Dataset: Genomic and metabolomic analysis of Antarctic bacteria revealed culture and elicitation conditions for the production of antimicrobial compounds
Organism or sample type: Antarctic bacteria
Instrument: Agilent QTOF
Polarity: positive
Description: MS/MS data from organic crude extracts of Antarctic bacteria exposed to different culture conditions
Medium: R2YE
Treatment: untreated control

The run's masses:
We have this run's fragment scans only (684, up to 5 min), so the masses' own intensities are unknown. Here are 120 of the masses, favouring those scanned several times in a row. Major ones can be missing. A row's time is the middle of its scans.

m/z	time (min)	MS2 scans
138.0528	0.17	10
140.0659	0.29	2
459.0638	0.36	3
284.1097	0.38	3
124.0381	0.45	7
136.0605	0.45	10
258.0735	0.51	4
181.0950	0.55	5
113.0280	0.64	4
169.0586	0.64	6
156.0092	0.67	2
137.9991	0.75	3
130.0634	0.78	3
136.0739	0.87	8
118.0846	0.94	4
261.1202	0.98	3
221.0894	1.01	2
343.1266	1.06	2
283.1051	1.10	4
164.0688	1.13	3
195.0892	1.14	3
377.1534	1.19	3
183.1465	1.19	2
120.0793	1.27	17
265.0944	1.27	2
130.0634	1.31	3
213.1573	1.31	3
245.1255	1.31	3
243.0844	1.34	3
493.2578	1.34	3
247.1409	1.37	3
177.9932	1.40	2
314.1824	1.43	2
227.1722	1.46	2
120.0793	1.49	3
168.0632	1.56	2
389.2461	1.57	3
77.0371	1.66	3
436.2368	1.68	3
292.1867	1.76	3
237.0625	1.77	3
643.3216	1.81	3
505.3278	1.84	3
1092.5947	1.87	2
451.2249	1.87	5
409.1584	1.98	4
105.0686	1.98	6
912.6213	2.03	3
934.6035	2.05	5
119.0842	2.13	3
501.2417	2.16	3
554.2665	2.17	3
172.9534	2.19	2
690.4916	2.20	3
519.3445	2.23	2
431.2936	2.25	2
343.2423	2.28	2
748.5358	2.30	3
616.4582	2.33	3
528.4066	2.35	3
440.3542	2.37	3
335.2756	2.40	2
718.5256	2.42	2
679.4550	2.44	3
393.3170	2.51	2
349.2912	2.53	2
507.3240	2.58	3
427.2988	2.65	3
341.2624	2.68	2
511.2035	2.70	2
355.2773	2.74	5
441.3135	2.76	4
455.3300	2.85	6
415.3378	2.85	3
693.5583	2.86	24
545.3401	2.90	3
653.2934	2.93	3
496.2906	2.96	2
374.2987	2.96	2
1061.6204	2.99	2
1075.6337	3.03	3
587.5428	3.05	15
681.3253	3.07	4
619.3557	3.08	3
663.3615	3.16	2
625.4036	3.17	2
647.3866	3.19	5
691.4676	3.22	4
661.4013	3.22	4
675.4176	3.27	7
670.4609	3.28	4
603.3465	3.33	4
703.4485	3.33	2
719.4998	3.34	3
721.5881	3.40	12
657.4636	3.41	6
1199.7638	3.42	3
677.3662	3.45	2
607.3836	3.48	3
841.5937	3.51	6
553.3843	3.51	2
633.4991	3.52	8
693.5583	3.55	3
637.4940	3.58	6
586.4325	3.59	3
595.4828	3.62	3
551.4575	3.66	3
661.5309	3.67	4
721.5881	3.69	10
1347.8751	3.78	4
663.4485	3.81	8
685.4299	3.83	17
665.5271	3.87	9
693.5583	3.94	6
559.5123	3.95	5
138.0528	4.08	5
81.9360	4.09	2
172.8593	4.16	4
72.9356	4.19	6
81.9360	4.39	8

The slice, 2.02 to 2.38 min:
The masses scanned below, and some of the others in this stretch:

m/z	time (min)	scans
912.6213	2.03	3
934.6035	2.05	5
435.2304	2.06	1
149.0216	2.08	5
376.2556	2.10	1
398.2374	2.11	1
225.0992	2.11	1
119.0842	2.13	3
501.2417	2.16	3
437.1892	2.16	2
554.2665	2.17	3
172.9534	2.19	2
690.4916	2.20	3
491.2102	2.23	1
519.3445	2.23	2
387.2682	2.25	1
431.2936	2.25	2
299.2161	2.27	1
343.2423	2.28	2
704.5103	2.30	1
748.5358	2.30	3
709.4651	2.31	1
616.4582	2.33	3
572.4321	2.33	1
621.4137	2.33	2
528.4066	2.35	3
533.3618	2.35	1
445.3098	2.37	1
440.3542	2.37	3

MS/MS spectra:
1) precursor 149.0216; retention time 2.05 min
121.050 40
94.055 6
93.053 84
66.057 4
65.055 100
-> Tentative composition C8H5O3+. A better scan would help confirm this. Much of the strong signal is not assigned to this ion.

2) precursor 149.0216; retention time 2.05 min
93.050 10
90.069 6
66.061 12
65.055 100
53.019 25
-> Tentative composition C8H5O3+. A better scan would help confirm this. Much of the strong signal is not assigned to this ion.

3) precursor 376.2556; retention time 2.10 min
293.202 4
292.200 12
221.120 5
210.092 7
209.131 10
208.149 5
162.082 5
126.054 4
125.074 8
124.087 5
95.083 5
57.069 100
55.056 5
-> Tentatively CC(C)(C)C(=O)Nc1cc(NC(=O)C(C)(C)C)cc(NC(=O)C(C)(C)C)c1 (C21H33N3O3, [M+H]+). A better scan would help confirm this. Estimated probability 0.60.
Candidates for C21H33N3O3 [M+H]+, with the chance of each:
CC(C)(C)C(=O)Nc1cc(NC(=O)C(C)(C)C)cc(NC(=O)C(C)(C)C)c1 (0.60)
none of these (0.40)
Fragment ions:
m/z 57.069 C4H9+
m/z 124.087 C6H10N3+
m/z 126.054 C6H8NO2+
m/z 292.200 C16H26N3O2+ loss of C5H8O

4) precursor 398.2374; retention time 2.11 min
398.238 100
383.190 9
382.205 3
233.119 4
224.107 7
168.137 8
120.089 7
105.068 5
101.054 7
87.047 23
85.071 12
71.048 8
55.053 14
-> Elutes with scan 3, and together they fit one molecule, C21H33N3O3, as [M+H]+ there and [M+Na]+ here. That would make the ion C21H33N3NaO3+.

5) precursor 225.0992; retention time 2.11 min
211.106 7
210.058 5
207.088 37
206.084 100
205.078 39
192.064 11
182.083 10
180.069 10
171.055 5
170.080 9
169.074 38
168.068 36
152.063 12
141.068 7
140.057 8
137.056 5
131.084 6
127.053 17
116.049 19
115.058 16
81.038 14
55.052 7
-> Composition C14H13N2O+; not identified further. A better scan would help confirm this. Estimated probability 0.95.
Fragment ions:
m/z 116.049 C8H6N+
m/z 127.053 C10H7+ loss of C4H6N2O
m/z 131.084 C10H11+ loss of C4H2N2O
m/z 141.068 C11H9+ loss of C3H4N2O
m/z 169.074 C11H9N2+ loss of C3H4O
m/z 171.055 C10H7N2O+ loss of C4H6

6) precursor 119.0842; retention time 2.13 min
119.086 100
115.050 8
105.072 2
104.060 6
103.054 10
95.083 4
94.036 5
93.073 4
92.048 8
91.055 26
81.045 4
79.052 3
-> Tentative composition C9H11+. Estimated probability 0.71.
Fragment ions:
m/z 79.052 C6H7+ loss of C3H4
m/z 91.055 C7H7+ loss of C2H4
m/z 103.054 C8H7+ loss of CH4
m/z 119.086 C9H11+ precursor

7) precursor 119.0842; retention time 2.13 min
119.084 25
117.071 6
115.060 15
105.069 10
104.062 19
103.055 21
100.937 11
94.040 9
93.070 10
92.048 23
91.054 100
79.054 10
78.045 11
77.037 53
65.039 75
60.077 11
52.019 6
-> Composition C9H11+; not identified further. A better scan would help confirm this. Estimated probability 0.95.
Fragment ions:
m/z 65.039 C5H5+ loss of C4H6
m/z 77.037 C6H5+ loss of C3H6
m/z 79.054 C6H7+ loss of C3H4
m/z 91.054 C7H7+ loss of C2H4
m/z 93.070 C7H9+ loss of C2H2
m/z 103.055 C8H7+ loss of CH4
m/z 105.069 C8H9+ loss of CH2
m/z 119.084 C9H11+ precursor

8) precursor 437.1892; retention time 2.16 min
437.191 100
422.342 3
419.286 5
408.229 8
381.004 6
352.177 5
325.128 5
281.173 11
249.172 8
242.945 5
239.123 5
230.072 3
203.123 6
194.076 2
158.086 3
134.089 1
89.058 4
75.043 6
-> Tentative composition C24H30NaO6+. Another ion of the same compound would help confirm this.

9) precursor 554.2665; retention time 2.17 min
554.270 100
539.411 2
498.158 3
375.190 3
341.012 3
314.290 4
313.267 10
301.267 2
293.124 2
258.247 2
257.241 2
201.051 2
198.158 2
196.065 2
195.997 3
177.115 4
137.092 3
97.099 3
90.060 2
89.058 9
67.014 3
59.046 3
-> By mass alone: 89.058 C4H9O2+. Possible markers: 89.058 (polyethylene glycol unit).

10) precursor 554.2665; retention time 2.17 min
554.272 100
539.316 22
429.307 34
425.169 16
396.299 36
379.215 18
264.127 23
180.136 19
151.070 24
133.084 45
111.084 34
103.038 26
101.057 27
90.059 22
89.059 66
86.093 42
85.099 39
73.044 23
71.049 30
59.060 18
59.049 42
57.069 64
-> Tentative composition C31H40NO8+. This spectrum alone may not be enough to confirm it.

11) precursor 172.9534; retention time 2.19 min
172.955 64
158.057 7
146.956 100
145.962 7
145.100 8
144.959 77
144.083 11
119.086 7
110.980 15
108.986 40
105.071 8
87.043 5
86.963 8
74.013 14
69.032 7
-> Reads as inorganic or metal-containing ion. Estimated probability 0.80.

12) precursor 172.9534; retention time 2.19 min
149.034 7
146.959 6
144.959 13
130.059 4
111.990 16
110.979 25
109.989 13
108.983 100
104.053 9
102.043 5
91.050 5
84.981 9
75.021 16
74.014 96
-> Reads as inorganic or metal-containing ion. A better scan would help confirm this. Estimated probability 0.78.

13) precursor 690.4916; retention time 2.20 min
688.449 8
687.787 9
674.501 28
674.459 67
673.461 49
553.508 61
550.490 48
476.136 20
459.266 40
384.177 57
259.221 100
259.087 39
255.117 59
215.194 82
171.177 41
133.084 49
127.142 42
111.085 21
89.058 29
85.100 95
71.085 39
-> Composition C33H72NO13+; not identified further. A better scan would help confirm this.

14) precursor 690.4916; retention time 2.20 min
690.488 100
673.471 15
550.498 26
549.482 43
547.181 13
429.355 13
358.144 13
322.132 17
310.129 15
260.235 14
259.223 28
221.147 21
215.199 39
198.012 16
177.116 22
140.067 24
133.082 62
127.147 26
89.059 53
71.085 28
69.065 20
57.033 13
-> By mass alone: 127.147 C9H19+, 89.059 C4H9O2+, 71.085 C5H11+, 57.033 C3H5O+. Possible markers: 89.059 (polyethylene glycol unit).

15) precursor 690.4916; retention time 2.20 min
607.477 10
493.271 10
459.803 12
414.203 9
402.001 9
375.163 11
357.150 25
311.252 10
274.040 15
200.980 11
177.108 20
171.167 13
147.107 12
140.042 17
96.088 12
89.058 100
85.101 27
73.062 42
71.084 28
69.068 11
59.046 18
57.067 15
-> Composition C33H72NO13+; not identified further. A better scan would help confirm this.

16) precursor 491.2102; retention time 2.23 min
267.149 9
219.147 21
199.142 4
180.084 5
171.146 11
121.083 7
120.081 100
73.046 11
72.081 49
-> By mass alone: 120.081 C8H10N+, 72.081 C4H10N+. Possible markers: 120.081 (phenylalanine immonium).

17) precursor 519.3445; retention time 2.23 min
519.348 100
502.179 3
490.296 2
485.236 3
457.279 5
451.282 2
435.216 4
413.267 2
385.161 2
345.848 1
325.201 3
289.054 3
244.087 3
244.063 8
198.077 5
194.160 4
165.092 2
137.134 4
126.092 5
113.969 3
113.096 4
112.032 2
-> Tentative composition C25H52NaO9+. Another ion of the same compound would help confirm this.

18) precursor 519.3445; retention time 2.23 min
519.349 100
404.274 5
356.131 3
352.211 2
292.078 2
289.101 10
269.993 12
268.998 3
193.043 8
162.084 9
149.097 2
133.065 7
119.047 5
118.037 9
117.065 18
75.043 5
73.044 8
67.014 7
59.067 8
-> Composition C25H52NaO9+; not identified further. Another ion of the same compound would help confirm this.

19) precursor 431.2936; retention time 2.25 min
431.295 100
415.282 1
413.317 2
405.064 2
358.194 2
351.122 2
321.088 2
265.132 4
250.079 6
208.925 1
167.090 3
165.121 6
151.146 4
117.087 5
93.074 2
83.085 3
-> Tentative composition C21H44NaO7+. Another ion of the same compound would help confirm this.

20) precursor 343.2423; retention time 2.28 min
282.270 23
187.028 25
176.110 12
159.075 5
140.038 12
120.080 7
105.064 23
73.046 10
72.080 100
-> Tentative composition C17H36NaO5+. Another ion of the same compound would help confirm this. Much of the strong signal is not assigned to this ion.

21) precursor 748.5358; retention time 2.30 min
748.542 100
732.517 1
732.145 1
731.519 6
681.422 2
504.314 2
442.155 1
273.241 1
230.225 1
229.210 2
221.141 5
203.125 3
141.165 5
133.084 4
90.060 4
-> Composition C36H78NO14+; not identified further. Estimated probability 0.95. Likely class: Organooxygen compounds. A better scan would help confirm this.
Fragment ions:
m/z 133.084 C6H13O3+
m/z 141.165 C10H21+
m/z 273.241 C16H33O3+
m/z 731.519 C36H75O14+ loss of NH3
m/z 748.542 C36H78NO14+ precursor

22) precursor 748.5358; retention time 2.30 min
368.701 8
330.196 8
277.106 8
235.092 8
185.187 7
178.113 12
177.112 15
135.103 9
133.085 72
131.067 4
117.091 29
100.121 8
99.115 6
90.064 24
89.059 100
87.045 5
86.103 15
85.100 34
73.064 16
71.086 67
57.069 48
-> Tentatively CCCCCCCCCCOCCOCCOCCOCCOCCOCCOCCOCCOCCOCCOCCOCCOCCO or a related isomer (C36H74O14, [M+NH4]+). Estimated probability 0.58. Likely class: Organooxygen compounds.
Fragment ions:
m/z 57.069 C4H9+
m/z 71.086 C5H11+
m/z 73.064 C4H9O+
m/z 85.100 C6H13+
m/z 87.045 C4H7O2+
m/z 89.059 C4H9O2+
m/z 117.091 C6H13O2+
m/z 133.085 C6H13O3+
m/z 135.103 C6H15O3+
m/z 177.112 C8H17O4+
m/z 277.106 C15H17O5+

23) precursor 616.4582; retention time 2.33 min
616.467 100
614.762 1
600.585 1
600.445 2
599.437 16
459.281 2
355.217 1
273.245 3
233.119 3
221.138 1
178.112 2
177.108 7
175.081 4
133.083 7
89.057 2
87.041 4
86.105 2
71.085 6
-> Composition C30H66NO11+; not identified further. A better scan would help confirm this.

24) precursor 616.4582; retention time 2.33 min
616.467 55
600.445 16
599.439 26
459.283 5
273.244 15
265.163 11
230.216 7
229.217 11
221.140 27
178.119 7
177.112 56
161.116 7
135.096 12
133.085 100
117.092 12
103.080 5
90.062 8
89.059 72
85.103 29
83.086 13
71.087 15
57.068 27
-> Composition C30H66NO11+; not identified further. Estimated probability 0.99. Likely class: Organooxygen compounds.
Fragment ions:
m/z 57.068 C4H9+
m/z 71.087 C5H11+
m/z 83.086 C6H11+
m/z 89.059 C4H9O2+
m/z 117.092 C6H13O2+
m/z 133.085 C6H13O3+
m/z 161.116 C8H17O3+
m/z 177.112 C8H17O4+
m/z 229.217 C14H29O2+
m/z 265.163 C12H25O6+
m/z 599.439 C30H63O11+ loss of NH3
m/z 616.467 C30H66NO11+ precursor

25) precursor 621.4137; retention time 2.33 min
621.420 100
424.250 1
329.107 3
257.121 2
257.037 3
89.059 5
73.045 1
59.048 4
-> C30H62NaO11+; most likely C30H62O11 as [M+Na]+. No structure assigned. Another ion of the same compound would help confirm this. Estimated probability 0.81.
Fragment ions:
m/z 59.048 C3H7O+
m/z 89.059 C4H9O2+
m/z 257.121 C9H21O8+
m/z 621.420 C30H62NaO11+ precursor

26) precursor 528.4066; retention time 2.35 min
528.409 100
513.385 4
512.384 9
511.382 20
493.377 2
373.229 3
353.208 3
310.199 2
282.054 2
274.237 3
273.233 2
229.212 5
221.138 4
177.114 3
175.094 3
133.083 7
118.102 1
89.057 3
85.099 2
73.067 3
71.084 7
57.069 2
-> Tentative composition C26H58NO9+. A better scan would help confirm this.

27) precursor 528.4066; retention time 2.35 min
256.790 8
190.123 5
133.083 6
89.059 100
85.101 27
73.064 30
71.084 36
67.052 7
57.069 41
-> Tentatively CCCCCCCCCCOCCOCCOCCOCCOCCOCCOCCOCCO or a related isomer (C26H54O9, [M+NH4]+). Estimated probability 0.68. Likely class: Organooxygen compounds.
Fragment ions:
m/z 57.069 C4H9+
m/z 71.084 C5H11+
m/z 73.064 C4H9O+
m/z 85.101 C6H13+
m/z 89.059 C4H9O2+
m/z 190.123 C12H16NO+

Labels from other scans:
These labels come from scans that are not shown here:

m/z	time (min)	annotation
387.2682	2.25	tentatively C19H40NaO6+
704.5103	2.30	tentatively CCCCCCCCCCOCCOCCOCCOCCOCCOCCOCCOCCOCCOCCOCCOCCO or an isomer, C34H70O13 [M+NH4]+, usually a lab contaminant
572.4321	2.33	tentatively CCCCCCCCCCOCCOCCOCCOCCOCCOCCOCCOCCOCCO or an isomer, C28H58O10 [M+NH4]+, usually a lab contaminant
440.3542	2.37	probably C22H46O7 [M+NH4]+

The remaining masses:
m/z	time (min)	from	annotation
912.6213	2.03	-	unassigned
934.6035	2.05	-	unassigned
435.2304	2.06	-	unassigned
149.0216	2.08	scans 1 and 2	tentatively C8H5O3+ (the spectrum may be mixed)
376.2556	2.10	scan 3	tentatively CC(C)(C)C(=O)Nc1cc(NC(=O)C(C)(C)C)cc(NC(=O)C(C)(C)C)c1, C21H33N3O3 [M+H]+, usually a lab contaminant
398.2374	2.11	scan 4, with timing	probably [M+Na]+ of the molecule that gives 376.2556 (C21H33N3O3), usually a lab contaminant
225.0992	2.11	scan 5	probably C14H13N2O+
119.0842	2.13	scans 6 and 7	tentatively C9H11+
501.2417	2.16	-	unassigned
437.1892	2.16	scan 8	tentatively C24H30NaO6+
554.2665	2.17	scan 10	tentatively C31H40NO8+
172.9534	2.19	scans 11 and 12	probably an inorganic or metal-containing ion
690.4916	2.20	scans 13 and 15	probably C33H72NO13+
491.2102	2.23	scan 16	unassigned
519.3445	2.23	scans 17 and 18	tentatively C25H52NaO9+
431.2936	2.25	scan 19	tentatively C21H44NaO7+
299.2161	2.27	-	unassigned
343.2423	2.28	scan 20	tentatively C17H36NaO5+ (the spectrum may be mixed)
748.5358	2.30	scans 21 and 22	tentatively CCCCCCCCCCOCCOCCOCCOCCOCCOCCOCCOCCOCCOCCOCCOCCOCCO or an isomer, C36H74O14 [M+NH4]+, usually a lab contaminant
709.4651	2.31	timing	probably [M+Na]+ of the molecule that gives 704.5103 (C34H70O13), usually a lab contaminant
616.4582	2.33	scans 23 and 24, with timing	probably [M+NH4]+ of the molecule that gives 621.4137 (C30H62O11)
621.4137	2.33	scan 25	probably C30H62O11 [M+Na]+
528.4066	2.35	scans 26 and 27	tentatively CCCCCCCCCCOCCOCCOCCOCCOCCOCCOCCOCCO or an isomer, C26H54O9 [M+NH4]+, usually a lab contaminant
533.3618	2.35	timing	probably [M+Na]+ of the molecule that gives 528.4066 (tentatively CCCCCCCCCCOCCOCCOCCOCCOCCOCCOCCOCCO or an isomer), usually a lab contaminant
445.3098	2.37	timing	probably [M+Na]+ of the molecule that gives 440.3542 (C22H46O7)

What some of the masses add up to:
- At 2.10 min, 2 masses probably come from one molecule, tentatively CC(C)(C)C(=O)Nc1cc(NC(=O)C(C)(C)C)cc(NC(=O)C(C)(C)C)c1 (C21H33N3O3), usually a lab contaminant: 376.2556 [M+H]+ and 398.2374 [M+Na]+.
- At 2.30 min, 2 masses probably come from one molecule, tentatively CCCCCCCCCCOCCOCCOCCOCCOCCOCCOCCOCCOCCOCCOCCOCCO or an isomer (C34H70O13), usually a lab contaminant: 704.5103 [M+NH4]+ and 709.4651 [M+Na]+.
- At 2.33 min, 2 masses probably come from one molecule, C30H62O11: 621.4137 [M+Na]+ and 616.4582 [M+NH4]+.
- At 2.35 min, 2 masses probably come from one molecule, tentatively CCCCCCCCCCOCCOCCOCCOCCOCCOCCOCCOCCO or an isomer (C26H54O9), usually a lab contaminant: 528.4066 [M+NH4]+ and 533.3618 [M+Na]+.
- At 2.37 min, 2 masses probably come from one molecule, C22H46O7: 440.3542 [M+NH4]+ and 445.3098 [M+Na]+.